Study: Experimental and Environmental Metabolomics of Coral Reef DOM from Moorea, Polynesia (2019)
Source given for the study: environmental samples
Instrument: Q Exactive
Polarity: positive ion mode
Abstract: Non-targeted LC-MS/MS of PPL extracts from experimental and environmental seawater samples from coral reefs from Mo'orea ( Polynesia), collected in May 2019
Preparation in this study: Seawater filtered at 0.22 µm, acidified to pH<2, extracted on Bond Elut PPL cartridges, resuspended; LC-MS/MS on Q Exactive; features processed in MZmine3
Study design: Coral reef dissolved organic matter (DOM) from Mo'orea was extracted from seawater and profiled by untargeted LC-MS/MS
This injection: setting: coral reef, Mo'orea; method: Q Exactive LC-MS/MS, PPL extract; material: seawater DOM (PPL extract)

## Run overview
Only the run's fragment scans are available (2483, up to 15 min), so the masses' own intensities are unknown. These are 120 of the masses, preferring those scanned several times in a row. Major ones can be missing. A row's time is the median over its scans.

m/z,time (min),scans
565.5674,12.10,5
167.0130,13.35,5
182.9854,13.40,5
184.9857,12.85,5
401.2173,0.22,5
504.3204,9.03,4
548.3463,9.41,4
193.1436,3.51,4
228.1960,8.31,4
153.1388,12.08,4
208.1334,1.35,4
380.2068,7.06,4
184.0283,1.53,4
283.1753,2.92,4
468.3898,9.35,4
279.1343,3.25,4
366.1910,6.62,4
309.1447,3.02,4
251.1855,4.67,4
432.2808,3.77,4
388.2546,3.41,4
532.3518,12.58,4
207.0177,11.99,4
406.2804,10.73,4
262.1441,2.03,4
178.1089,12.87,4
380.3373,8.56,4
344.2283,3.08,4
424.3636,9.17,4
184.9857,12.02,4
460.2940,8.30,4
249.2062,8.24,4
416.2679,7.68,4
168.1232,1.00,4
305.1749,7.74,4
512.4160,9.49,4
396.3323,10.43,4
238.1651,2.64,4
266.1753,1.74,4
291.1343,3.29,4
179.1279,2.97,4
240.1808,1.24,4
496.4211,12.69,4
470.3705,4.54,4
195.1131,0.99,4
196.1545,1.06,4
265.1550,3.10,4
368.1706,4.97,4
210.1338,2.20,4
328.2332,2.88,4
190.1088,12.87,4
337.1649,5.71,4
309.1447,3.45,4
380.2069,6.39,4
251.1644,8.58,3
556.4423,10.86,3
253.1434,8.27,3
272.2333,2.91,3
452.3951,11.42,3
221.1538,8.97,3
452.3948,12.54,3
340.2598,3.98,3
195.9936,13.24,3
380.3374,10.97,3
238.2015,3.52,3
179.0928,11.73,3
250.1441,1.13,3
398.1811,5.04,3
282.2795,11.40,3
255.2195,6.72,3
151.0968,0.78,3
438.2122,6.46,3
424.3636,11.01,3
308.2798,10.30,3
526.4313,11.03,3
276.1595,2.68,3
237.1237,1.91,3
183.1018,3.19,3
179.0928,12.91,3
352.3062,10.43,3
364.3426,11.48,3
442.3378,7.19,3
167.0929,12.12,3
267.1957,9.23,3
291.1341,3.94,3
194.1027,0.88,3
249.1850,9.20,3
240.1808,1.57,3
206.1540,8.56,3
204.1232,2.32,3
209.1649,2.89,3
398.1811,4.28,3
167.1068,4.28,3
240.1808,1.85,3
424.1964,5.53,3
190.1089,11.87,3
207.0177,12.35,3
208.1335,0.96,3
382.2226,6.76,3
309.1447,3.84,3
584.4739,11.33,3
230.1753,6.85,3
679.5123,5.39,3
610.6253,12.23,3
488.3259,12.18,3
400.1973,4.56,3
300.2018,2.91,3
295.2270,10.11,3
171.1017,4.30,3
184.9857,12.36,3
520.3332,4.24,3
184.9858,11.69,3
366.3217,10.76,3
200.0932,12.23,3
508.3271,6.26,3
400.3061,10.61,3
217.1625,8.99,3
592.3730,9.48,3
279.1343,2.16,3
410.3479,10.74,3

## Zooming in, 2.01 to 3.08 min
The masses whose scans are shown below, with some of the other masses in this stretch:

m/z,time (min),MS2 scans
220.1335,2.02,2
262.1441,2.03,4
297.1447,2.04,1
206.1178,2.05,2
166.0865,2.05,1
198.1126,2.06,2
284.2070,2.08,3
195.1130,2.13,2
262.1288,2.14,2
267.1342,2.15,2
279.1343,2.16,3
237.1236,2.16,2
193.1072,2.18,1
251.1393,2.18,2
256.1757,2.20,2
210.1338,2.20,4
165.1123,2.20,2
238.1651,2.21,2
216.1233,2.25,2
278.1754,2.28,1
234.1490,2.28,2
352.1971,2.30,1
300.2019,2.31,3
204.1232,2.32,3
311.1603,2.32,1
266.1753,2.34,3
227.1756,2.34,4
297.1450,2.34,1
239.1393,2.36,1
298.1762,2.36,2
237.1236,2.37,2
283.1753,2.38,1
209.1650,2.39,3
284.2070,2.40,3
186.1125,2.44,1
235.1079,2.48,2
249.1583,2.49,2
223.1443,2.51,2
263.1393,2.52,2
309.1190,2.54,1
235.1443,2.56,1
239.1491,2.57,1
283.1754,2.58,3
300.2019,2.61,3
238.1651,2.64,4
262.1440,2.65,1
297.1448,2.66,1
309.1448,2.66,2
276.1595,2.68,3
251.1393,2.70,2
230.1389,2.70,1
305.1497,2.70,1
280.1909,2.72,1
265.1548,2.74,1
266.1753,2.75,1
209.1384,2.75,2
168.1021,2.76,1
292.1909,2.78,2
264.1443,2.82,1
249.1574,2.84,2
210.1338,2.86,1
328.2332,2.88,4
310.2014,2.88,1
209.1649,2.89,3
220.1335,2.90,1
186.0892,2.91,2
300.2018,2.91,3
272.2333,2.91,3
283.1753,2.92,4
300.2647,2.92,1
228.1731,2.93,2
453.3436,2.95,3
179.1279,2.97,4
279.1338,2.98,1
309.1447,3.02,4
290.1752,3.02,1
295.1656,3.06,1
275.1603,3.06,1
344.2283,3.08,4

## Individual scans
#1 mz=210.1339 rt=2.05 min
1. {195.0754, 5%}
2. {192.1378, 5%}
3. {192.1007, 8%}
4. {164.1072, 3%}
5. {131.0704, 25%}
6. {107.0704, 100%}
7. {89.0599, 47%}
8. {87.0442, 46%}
C8H20NO5+; most likely C8H16O5 as [M+NH4]+. No structure assigned.
Assigned peaks:
m/z 131.0704 C6H11O3+
m/z 107.0704 C4H11O3+
m/z 89.0599 C4H9O2+
m/z 87.0442 C4H7O2+

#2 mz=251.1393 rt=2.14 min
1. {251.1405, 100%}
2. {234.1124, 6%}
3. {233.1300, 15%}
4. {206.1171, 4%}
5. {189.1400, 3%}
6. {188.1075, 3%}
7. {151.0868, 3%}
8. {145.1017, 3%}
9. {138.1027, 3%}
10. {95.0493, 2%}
Ion formula C13H19N2O3+; adduct and structure open.
Assigned peaks:
m/z 251.1405 C13H19N2O3+ precursor
m/z 234.1124 C13H16NO3+
m/z 206.1171 C12H16NO2+
m/z 188.1075 C12H14NO+
m/z 151.0868 C8H11N2O+
m/z 145.1017 C11H13+
m/z 95.0493 C6H7O+

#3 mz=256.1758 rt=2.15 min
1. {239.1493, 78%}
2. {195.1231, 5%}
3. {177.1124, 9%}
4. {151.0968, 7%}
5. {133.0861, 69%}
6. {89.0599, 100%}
pentaethylene glycol, OCCOCCOCCOCCOCCO; C10H22O6, [M+NH4]+. No standard was run.
Assigned peaks:
m/z 239.1493 C10H23O6+
m/z 195.1231 C8H19O5+
m/z 177.1124 C8H17O4+
m/z 151.0968 C6H15O4+
m/z 133.0861 C6H13O3+
m/z 89.0599 C4H9O2+
Candidates for C10H22O6 [M+NH4]+, with the chance of each:
pentaethylene glycol, OCCOCCOCCOCCOCCO: 91%
none of these: 9%

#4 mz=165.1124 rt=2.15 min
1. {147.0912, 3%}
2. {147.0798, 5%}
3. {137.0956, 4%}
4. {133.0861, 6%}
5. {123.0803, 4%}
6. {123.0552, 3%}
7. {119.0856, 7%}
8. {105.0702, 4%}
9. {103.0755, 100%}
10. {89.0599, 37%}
Tentatively Triethylene glycol monomethyl ether, COCCOCCOCCO or a related isomer (C7H16O4, [M+H]+).
Assigned peaks:
m/z 133.0861 C6H13O3+
m/z 103.0755 C5H11O2+
m/z 89.0599 C4H9O2+
Candidates for C7H16O4 [M+H]+, with the chance of each:
Triethylene glycol monomethyl ether, COCCOCCOCCO: 10%
none of these: 90%

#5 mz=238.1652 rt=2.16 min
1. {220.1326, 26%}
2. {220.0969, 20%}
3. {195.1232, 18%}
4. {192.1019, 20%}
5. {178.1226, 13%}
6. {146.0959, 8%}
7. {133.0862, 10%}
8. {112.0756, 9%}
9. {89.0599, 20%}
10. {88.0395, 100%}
C10H24NO5+; most likely C10H23NO5 as [M+H]+. No structure assigned.
Assigned peaks:
m/z 195.1232 C8H19O5+
m/z 133.0862 C6H13O3+
m/z 112.0756 C6H10NO+
m/z 89.0599 C4H9O2+
m/z 88.0395 C3H6NO2+
Candidates for C10H23NO5 [M+H]+, with the chance of each:
2-[2-[2-[2-(2-aminoethoxy)ethoxy]ethoxy]ethoxy]ethanol, NCCOCCOCCOCCOCCO: 27%
none of these: 73%

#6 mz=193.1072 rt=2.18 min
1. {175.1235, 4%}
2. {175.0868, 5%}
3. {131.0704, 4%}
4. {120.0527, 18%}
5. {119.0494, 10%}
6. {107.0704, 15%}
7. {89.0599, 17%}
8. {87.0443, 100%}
Comes out with scan 1, and the two masses fit one molecule, C8H16O5, as [M+NH4]+ there and [M+H]+ here. The ion is then C8H17O5+.
Assigned peaks:
m/z 131.0704 C6H11O3+
m/z 107.0704 C4H11O3+
m/z 89.0599 C4H9O2+
m/z 87.0443 C4H7O2+

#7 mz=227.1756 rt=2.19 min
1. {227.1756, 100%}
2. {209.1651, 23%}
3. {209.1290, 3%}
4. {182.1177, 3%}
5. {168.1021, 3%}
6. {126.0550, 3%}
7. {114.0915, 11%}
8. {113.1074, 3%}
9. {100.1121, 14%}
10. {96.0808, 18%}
Ion formula C12H23N2O2+; adduct and structure open.
Assigned peaks:
m/z 227.1756 C12H23N2O2+ precursor
m/z 209.1651 C12H21N2O+
m/z 182.1177 C10H16NO2+
m/z 168.1021 C9H14NO2+
m/z 126.0550 C6H8NO2+
m/z 114.0915 C6H12NO+
m/z 113.1074 C6H13N2+
m/z 100.1121 C6H14N+
m/z 96.0808 C6H10N+

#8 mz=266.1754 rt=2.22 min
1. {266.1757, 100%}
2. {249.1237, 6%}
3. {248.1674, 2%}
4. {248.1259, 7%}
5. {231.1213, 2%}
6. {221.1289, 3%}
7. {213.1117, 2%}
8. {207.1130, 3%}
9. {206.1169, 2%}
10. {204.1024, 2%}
C15H24NO3+; most likely C15H23NO3 as [M+H]+. No structure assigned.

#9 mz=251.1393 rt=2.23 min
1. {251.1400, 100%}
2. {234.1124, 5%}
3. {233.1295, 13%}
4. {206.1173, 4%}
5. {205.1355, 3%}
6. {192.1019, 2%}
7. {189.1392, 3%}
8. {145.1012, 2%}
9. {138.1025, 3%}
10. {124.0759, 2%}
Ion formula C13H19N2O3+; adduct and structure open.
Assigned peaks:
m/z 251.1400 C13H19N2O3+ precursor
m/z 234.1124 C13H16NO3+
m/z 233.1295 C13H17N2O2+
m/z 206.1173 C12H16NO2+
m/z 192.1019 C11H14NO2+
m/z 189.1392 C12H17N2+
m/z 145.1012 C11H13+
m/z 124.0759 C7H10NO+

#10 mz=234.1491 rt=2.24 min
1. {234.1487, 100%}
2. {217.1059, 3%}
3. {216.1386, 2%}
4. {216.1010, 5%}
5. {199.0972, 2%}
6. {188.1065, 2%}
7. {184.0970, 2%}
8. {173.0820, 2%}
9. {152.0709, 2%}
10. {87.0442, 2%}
Ion formula probably C14H20NO2+.
Assigned peaks:
m/z 234.1487 C14H20NO2+ precursor
m/z 216.1386 C14H18NO+
m/z 188.1065 C12H14NO+
m/z 152.0709 C8H10NO2+
m/z 87.0442 C4H7O2+

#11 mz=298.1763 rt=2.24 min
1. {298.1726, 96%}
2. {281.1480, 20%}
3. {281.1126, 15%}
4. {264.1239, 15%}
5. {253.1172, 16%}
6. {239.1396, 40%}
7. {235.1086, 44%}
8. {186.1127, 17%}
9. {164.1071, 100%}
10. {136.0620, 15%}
Ranked ion formulas (unconfirmed): C14H24N3O4+, score 0.92. Top candidate: [M+H]+ of C14H23N3O4. If C14H24N3O4+: fragments: 239.1396 C12H19N2O3+, 235.1086 C12H15N2O3+, 186.1127 C9H16NO3+, 164.1071 C10H14NO+.

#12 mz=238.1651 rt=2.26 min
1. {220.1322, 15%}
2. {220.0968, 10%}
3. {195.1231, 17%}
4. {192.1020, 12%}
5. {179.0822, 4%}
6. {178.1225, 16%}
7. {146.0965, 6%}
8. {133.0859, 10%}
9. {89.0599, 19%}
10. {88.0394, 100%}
C10H24NO5+; most likely C10H23NO5 as [M+H]+. No structure assigned.
Assigned peaks:
m/z 195.1231 C8H19O5+
m/z 133.0859 C6H13O3+
m/z 89.0599 C4H9O2+
m/z 88.0394 C3H6NO2+
Candidates for C10H23NO5 [M+H]+, with the chance of each:
2-[2-[2-[2-(2-aminoethoxy)ethoxy]ethoxy]ethoxy]ethanol, NCCOCCOCCOCCOCCO: 27%
none of these: 73%

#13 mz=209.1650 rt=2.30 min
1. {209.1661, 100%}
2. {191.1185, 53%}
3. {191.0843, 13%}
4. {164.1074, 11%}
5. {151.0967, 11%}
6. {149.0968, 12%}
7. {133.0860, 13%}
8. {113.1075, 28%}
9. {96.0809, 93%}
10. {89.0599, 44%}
Ion formula probably C12H21N2O+. A better scan would help confirm this.
Assigned peaks:
m/z 209.1661 C12H21N2O+ precursor
m/z 164.1074 C10H14NO+
m/z 149.0968 C10H13O+
m/z 113.1075 C6H13N2+
m/z 96.0809 C6H10N+

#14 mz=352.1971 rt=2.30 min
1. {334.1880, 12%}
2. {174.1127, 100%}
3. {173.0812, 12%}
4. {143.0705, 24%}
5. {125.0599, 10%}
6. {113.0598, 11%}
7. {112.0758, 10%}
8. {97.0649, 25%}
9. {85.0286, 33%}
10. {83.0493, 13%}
Ion formula probably C15H30NO8+.
Assigned peaks:
m/z 174.1127 C8H16NO3+
m/z 173.0812 C8H13O4+
m/z 143.0705 C7H11O3+
m/z 125.0599 C7H9O2+
m/z 113.0598 C6H9O2+
m/z 112.0758 C6H10NO+
m/z 97.0649 C6H9O+
m/z 85.0286 C4H5O2+
m/z 83.0493 C5H7O+

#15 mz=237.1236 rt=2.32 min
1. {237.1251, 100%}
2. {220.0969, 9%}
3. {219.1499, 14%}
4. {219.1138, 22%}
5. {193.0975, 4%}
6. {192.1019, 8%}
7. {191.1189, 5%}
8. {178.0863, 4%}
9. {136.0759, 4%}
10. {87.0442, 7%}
Ion formula C12H17N2O3+; adduct and structure open.
Assigned peaks:
m/z 237.1251 C12H17N2O3+ precursor
m/z 220.0969 C12H14NO3+
m/z 219.1138 C12H15N2O2+
m/z 193.0975 C10H13N2O2+
m/z 192.1019 C11H14NO2+
m/z 191.1189 C11H15N2O+
m/z 178.0863 C10H12NO2+
m/z 136.0759 C8H10NO+
m/z 87.0442 C4H7O2+

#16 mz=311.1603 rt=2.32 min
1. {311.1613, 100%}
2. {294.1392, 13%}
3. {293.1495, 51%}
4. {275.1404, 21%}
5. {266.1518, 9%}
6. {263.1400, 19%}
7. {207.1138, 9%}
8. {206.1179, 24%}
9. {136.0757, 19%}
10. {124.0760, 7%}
Ion formula C15H23N2O5+; adduct and structure open.
Assigned peaks:
m/z 311.1613 C15H23N2O5+ precursor
m/z 293.1495 C15H21N2O4+
m/z 263.1400 C14H19N2O3+
m/z 207.1138 C11H15N2O2+
m/z 206.1179 C12H16NO2+
m/z 136.0757 C8H10NO+
m/z 124.0760 C7H10NO+

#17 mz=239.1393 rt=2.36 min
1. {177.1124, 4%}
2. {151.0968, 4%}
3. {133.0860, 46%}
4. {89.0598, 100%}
C12H19N2O3+; most likely C12H18N2O3 as [M+H]+. No structure assigned.
Candidates for C12H18N2O3 [M+H]+, with the chance of each:
Secobarbital, C=CCC1(C(C)CCC)C(O)=NC(=O)N=C1O: 15%
none of these: 85%

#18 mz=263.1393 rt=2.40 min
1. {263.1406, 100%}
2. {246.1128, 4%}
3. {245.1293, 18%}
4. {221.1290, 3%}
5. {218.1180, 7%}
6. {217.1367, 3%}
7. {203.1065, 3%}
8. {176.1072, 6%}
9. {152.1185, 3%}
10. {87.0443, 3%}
Ion formula C14H19N2O3+; adduct and structure open.
Assigned peaks:
m/z 263.1406 C14H19N2O3+ precursor
m/z 246.1128 C14H16NO3+
m/z 245.1293 C14H17N2O2+
m/z 221.1290 C12H17N2O2+
m/z 218.1180 C13H16NO2+
m/z 203.1065 C13H15O2+
m/z 176.1072 C11H14NO+
m/z 87.0443 C4H7O2+

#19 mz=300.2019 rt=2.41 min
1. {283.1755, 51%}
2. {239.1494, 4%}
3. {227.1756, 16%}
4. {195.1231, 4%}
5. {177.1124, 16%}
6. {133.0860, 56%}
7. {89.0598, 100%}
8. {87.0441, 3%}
Hexaethylene glycol, OCCOCCOCCOCCOCCOCCO; C12H26O7, [M+NH4]+. No standard was run. Likely class: Organooxygen compounds.
Assigned peaks:
m/z 283.1755 C12H27O7+
m/z 195.1231 C8H19O5+
m/z 133.0860 C6H13O3+
m/z 89.0598 C4H9O2+
Candidates for C12H26O7 [M+NH4]+, with the chance of each:
Hexaethylene glycol, OCCOCCOCCOCCOCCOCCO: 94%
none of these: 6%

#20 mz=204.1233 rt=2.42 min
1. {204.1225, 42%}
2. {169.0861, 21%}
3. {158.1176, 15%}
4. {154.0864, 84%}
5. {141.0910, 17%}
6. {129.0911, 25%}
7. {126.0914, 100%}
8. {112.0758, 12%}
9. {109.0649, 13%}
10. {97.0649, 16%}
Ion formula C9H18NO4+; adduct and structure open.
Assigned peaks:
m/z 204.1225 C9H18NO4+ precursor
m/z 169.0861 C9H13O3+
m/z 158.1176 C8H16NO2+
m/z 154.0864 C8H12NO2+
m/z 141.0910 C8H13O2+
m/z 129.0911 C7H13O2+
m/z 109.0649 C7H9O+
m/z 97.0649 C6H9O+

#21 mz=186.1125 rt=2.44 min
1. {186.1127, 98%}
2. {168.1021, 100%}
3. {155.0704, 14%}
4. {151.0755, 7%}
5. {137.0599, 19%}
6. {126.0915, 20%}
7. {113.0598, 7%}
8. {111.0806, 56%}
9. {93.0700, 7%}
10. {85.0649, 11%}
Ion formula C9H16NO3+; adduct and structure open.
Assigned peaks:
m/z 186.1127 C9H16NO3+ precursor
m/z 168.1021 C9H14NO2+
m/z 155.0704 C8H11O3+
m/z 151.0755 C9H11O2+
m/z 137.0599 C8H9O2+
m/z 126.0915 C7H12NO+
m/z 113.0598 C6H9O2+
m/z 111.0806 C7H11O+
m/z 93.0700 C7H9+
m/z 85.0649 C5H9O+

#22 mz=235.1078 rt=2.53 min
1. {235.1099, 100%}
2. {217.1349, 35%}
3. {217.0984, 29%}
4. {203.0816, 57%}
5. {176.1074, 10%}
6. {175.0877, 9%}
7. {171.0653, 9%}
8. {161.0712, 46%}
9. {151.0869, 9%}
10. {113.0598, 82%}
Ion formula C12H15N2O3+; adduct and structure open.
Assigned peaks:
m/z 235.1099 C12H15N2O3+ precursor
m/z 203.0816 C11H11N2O2+
m/z 176.1074 C11H14NO+
m/z 175.0877 C10H11N2O+
m/z 161.0712 C9H9N2O+
m/z 151.0869 C8H11N2O+
m/z 113.0598 C6H9O2+

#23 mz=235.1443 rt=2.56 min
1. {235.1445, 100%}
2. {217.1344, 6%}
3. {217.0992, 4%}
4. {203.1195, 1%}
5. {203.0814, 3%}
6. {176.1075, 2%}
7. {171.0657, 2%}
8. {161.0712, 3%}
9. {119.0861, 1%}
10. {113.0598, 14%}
Ion formula C13H19N2O2+; adduct and structure open.
Assigned peaks:
m/z 235.1445 C13H19N2O2+ precursor
m/z 217.1344 C13H17N2O+
m/z 176.1075 C11H14NO+
m/z 161.0712 C9H9N2O+
m/z 119.0861 C9H11+
m/z 113.0598 C6H9O2+

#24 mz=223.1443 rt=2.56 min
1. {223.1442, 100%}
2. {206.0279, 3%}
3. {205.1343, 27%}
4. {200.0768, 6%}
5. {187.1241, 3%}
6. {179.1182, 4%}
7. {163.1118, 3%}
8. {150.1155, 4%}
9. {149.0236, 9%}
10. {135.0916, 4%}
Ion formula C12H19N2O2+; adduct and structure open.
Assigned peaks:
m/z 223.1442 C12H19N2O2+ precursor
m/z 205.1343 C12H17N2O+
m/z 187.1241 C12H15N2+
m/z 179.1182 C10H15N2O+
m/z 163.1118 C11H15O+
m/z 150.1155 C9H14N2+•
m/z 135.0916 C8H11N2+

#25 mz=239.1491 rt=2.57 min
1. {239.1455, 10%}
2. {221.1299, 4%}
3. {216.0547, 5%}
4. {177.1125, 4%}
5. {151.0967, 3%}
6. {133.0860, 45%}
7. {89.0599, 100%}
Ion formula C10H23O6+; adduct and structure open.
Assigned peaks:
m/z 177.1125 C8H17O4+
m/z 133.0860 C6H13O3+
m/z 89.0599 C4H9O2+

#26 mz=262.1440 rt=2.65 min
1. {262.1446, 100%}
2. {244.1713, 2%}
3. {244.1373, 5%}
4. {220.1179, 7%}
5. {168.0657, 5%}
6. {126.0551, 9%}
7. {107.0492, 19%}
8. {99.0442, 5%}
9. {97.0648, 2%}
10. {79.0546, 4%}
Ion formula C15H20NO3+; adduct and structure open.
Assigned peaks:
m/z 262.1446 C15H20NO3+ precursor
m/z 168.0657 C8H10NO3+
m/z 126.0551 C6H8NO2+
m/z 107.0492 C7H7O+
m/z 99.0442 C5H7O2+
m/z 97.0648 C6H9O+
m/z 79.0546 C6H7+

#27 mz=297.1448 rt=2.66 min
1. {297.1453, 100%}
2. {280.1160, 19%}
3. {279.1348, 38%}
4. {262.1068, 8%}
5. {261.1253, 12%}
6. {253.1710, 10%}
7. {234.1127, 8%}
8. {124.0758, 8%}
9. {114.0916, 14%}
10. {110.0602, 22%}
Ion formula C14H21N2O5+; adduct and structure open.
Assigned peaks:
m/z 297.1453 C14H21N2O5+ precursor
m/z 279.1348 C14H19N2O4+
m/z 262.1068 C14H16NO4+
m/z 234.1127 C13H16NO3+
m/z 124.0758 C7H10NO+
m/z 114.0916 C6H12NO+
m/z 110.0602 C6H8NO+

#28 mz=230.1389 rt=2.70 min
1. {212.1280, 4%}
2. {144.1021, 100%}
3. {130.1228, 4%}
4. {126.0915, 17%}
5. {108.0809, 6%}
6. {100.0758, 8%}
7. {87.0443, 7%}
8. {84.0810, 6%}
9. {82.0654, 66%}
Ion formula C11H20NO4+; adduct and structure open.
Assigned peaks:
m/z 212.1280 C11H18NO3+
m/z 144.1021 C7H14NO2+
m/z 126.0915 C7H12NO+
m/z 108.0809 C7H10N+
m/z 100.0758 C5H10NO+
m/z 87.0443 C4H7O2+
m/z 84.0810 C5H10N+
m/z 82.0654 C5H8N+

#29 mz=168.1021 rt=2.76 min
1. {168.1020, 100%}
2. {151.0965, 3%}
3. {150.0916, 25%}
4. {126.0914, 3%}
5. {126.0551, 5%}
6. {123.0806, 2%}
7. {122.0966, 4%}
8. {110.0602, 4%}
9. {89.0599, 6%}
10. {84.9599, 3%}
Ion formula C9H14NO2+; adduct and structure open.
Assigned peaks:
m/z 168.1020 C9H14NO2+ precursor
m/z 150.0916 C9H12NO+
m/z 126.0914 C7H12NO+
m/z 126.0551 C6H8NO2+
m/z 123.0806 C8H11O+
m/z 122.0966 C8H12N+
m/z 110.0602 C6H8NO+

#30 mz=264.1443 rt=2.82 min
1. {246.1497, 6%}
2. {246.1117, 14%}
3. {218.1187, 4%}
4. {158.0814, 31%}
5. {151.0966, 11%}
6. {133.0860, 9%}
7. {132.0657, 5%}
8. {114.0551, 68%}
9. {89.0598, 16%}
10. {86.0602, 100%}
C11H22NO6+; most likely C11H21NO6 as [M+H]+. No structure assigned.
Assigned peaks:
m/z 158.0814 C7H12NO3+
m/z 151.0966 C6H15O4+
m/z 133.0860 C6H13O3+
m/z 132.0657 C5H10NO3+
m/z 114.0551 C5H8NO2+
m/z 89.0598 C4H9O2+
m/z 86.0602 C4H8NO+

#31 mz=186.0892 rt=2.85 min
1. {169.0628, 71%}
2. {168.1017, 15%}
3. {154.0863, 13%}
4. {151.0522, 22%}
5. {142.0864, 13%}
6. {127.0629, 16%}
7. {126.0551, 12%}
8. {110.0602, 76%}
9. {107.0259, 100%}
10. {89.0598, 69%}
Neutral losses: NH3 to 169.0628, H2O + NH3 to 151.0522. Small ions: 142.0864 C7H12NO2+, 126.0551 C6H8NO2+, 110.0602 C6H8NO+, 89.0598 C4H9O2+.

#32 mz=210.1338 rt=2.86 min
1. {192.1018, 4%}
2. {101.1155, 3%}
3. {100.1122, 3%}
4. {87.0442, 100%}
C8H20NO5+; most likely C8H16O5 as [M+NH4]+. No structure assigned.
Assigned peaks:
m/z 87.0442 C4H7O2+
Candidates for C8H16O5 [M+NH4]+, with the chance of each:
2-[2-(2-hydroxyethoxy)ethoxy]ethyl acetate, CC(=O)OCCOCCOCCO: 28%
none of these: 72%

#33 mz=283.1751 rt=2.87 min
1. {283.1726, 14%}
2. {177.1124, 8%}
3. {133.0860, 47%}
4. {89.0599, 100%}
Neutral formula C12H26O7 ([M+H]+); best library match Hexaethylene glycol, SMILES OCCOCCOCCOCCOCCOCCO.
Assigned peaks:
m/z 283.1726 C12H27O7+ precursor
m/z 177.1124 C8H17O4+
m/z 133.0860 C6H13O3+
m/z 89.0599 C4H9O2+

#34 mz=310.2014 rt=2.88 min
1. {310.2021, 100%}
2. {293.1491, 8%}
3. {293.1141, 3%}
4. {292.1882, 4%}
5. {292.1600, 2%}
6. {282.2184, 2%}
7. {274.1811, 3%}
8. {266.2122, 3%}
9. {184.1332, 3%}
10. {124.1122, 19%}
Ion formula probably C17H28NO4+.
Assigned peaks:
m/z 310.2021 C17H28NO4+ precursor
m/z 274.1811 C17H24NO2+
m/z 266.2122 C16H28NO2+
m/z 184.1332 C10H18NO2+
m/z 124.1122 C8H14N+

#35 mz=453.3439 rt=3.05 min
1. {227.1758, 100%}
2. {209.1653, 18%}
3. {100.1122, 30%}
Ion formula C24H45N4O4+; adduct and structure open.
Assigned peaks:
m/z 227.1758 C12H23N2O2+
m/z 209.1653 C12H21N2O+
m/z 100.1122 C6H14N+

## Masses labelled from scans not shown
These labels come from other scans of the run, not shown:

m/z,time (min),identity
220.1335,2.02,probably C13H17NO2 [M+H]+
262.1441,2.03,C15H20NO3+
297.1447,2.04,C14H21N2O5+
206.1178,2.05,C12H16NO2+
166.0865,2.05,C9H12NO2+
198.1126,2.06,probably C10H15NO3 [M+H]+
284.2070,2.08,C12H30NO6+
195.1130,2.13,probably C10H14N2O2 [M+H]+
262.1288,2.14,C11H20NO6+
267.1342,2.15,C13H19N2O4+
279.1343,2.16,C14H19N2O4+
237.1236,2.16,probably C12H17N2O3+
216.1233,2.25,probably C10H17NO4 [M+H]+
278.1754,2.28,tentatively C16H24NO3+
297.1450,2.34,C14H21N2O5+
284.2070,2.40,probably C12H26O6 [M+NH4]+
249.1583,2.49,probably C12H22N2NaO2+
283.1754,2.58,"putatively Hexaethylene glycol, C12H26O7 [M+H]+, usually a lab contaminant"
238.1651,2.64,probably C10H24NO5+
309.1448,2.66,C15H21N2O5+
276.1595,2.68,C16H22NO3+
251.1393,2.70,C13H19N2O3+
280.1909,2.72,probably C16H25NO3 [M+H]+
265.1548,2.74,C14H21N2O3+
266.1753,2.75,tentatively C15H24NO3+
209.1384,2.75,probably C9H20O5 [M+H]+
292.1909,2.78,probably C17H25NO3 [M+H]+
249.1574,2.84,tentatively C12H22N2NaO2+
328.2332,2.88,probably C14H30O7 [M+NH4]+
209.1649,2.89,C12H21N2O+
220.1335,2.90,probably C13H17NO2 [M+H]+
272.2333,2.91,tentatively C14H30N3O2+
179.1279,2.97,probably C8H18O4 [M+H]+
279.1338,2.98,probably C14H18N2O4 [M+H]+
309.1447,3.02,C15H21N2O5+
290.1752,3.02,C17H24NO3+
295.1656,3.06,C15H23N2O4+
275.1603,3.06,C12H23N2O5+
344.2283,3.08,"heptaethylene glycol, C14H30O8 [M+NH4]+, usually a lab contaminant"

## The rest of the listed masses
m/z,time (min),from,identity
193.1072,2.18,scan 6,probably C8H16O5 [M+H]+
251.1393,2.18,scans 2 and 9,C13H19N2O3+
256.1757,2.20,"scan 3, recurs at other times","pentaethylene glycol, C10H22O6 [M+NH4]+, usually a lab contaminant (perhaps background, or a peak's tail)"
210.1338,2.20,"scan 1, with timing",probably [M+NH4]+ of the molecule that gives 193.1072 (C8H16O5)
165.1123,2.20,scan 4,"tentatively Triethylene glycol monomethyl ether or an isomer, C7H16O4 [M+H]+, usually a lab contaminant"
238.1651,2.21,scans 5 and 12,probably C10H23NO5 [M+H]+
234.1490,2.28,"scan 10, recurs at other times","tentatively C14H20NO2+ (perhaps background, or a peak's tail)"
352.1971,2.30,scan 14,tentatively C15H30NO8+
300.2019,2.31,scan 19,"Hexaethylene glycol, C12H26O7 [M+NH4]+, usually a lab contaminant"
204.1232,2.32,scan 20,C9H18NO4+
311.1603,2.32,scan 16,C15H23N2O5+
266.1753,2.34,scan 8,probably C15H23NO3 [M+H]+
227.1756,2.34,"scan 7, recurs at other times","C12H23N2O2+ (perhaps background, or a peak's tail)"
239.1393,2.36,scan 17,probably C12H18N2O3 [M+H]+
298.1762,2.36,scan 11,no label
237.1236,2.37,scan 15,C12H17N2O3+
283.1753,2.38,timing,"probably [M+H]+ of the molecule that gives 300.2019 (Hexaethylene glycol), usually a lab contaminant"
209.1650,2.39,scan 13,tentatively C12H21N2O+
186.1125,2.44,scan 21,C9H16NO3+
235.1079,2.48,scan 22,C12H15N2O3+
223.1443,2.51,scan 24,C12H19N2O2+
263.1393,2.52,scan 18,C14H19N2O3+
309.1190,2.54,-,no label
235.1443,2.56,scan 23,C13H19N2O2+
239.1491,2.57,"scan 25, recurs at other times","C10H23O6+ (perhaps background, or a peak's tail)"
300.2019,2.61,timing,"probably [M+NH4]+ of the molecule that gives 283.1754 (putatively Hexaethylene glycol), usually a lab contaminant"
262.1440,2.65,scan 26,C15H20NO3+
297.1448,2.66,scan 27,C14H21N2O5+
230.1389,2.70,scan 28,C11H20NO4+
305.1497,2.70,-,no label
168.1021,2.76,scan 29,C9H14NO2+
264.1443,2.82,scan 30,probably C11H21NO6 [M+H]+
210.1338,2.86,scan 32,probably C8H16O5 [M+NH4]+
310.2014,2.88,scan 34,tentatively C17H28NO4+
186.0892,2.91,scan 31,no label
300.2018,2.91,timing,"probably [M+NH4]+ of the molecule that gives 283.1753 (putatively Hexaethylene glycol), usually a lab contaminant"
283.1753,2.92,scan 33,"putatively Hexaethylene glycol, C12H26O7 [M+H]+, usually a lab contaminant"
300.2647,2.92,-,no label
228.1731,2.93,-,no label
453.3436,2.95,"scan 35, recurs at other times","C24H45N4O4+ (perhaps background, or a peak's tail)"

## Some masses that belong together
- At 2.18 min, 2 masses probably come from one molecule, C8H16O5: 193.1072 [M+H]+ and 210.1338 [M+NH4]+.
- At 2.31 min, 2 masses probably come from one molecule, Hexaethylene glycol (C12H26O7), usually a lab contaminant: 300.2019 [M+NH4]+ and 283.1753 [M+H]+.
- At 2.58 min, 2 masses probably come from one molecule, putatively Hexaethylene glycol (C12H26O7), usually a lab contaminant: 283.1754 [M+H]+ and 300.2019 [M+NH4]+.
- At 2.92 min, 2 masses probably come from one molecule, putatively Hexaethylene glycol (C12H26O7), usually a lab contaminant: 283.1753 [M+H]+ and 300.2018 [M+NH4]+.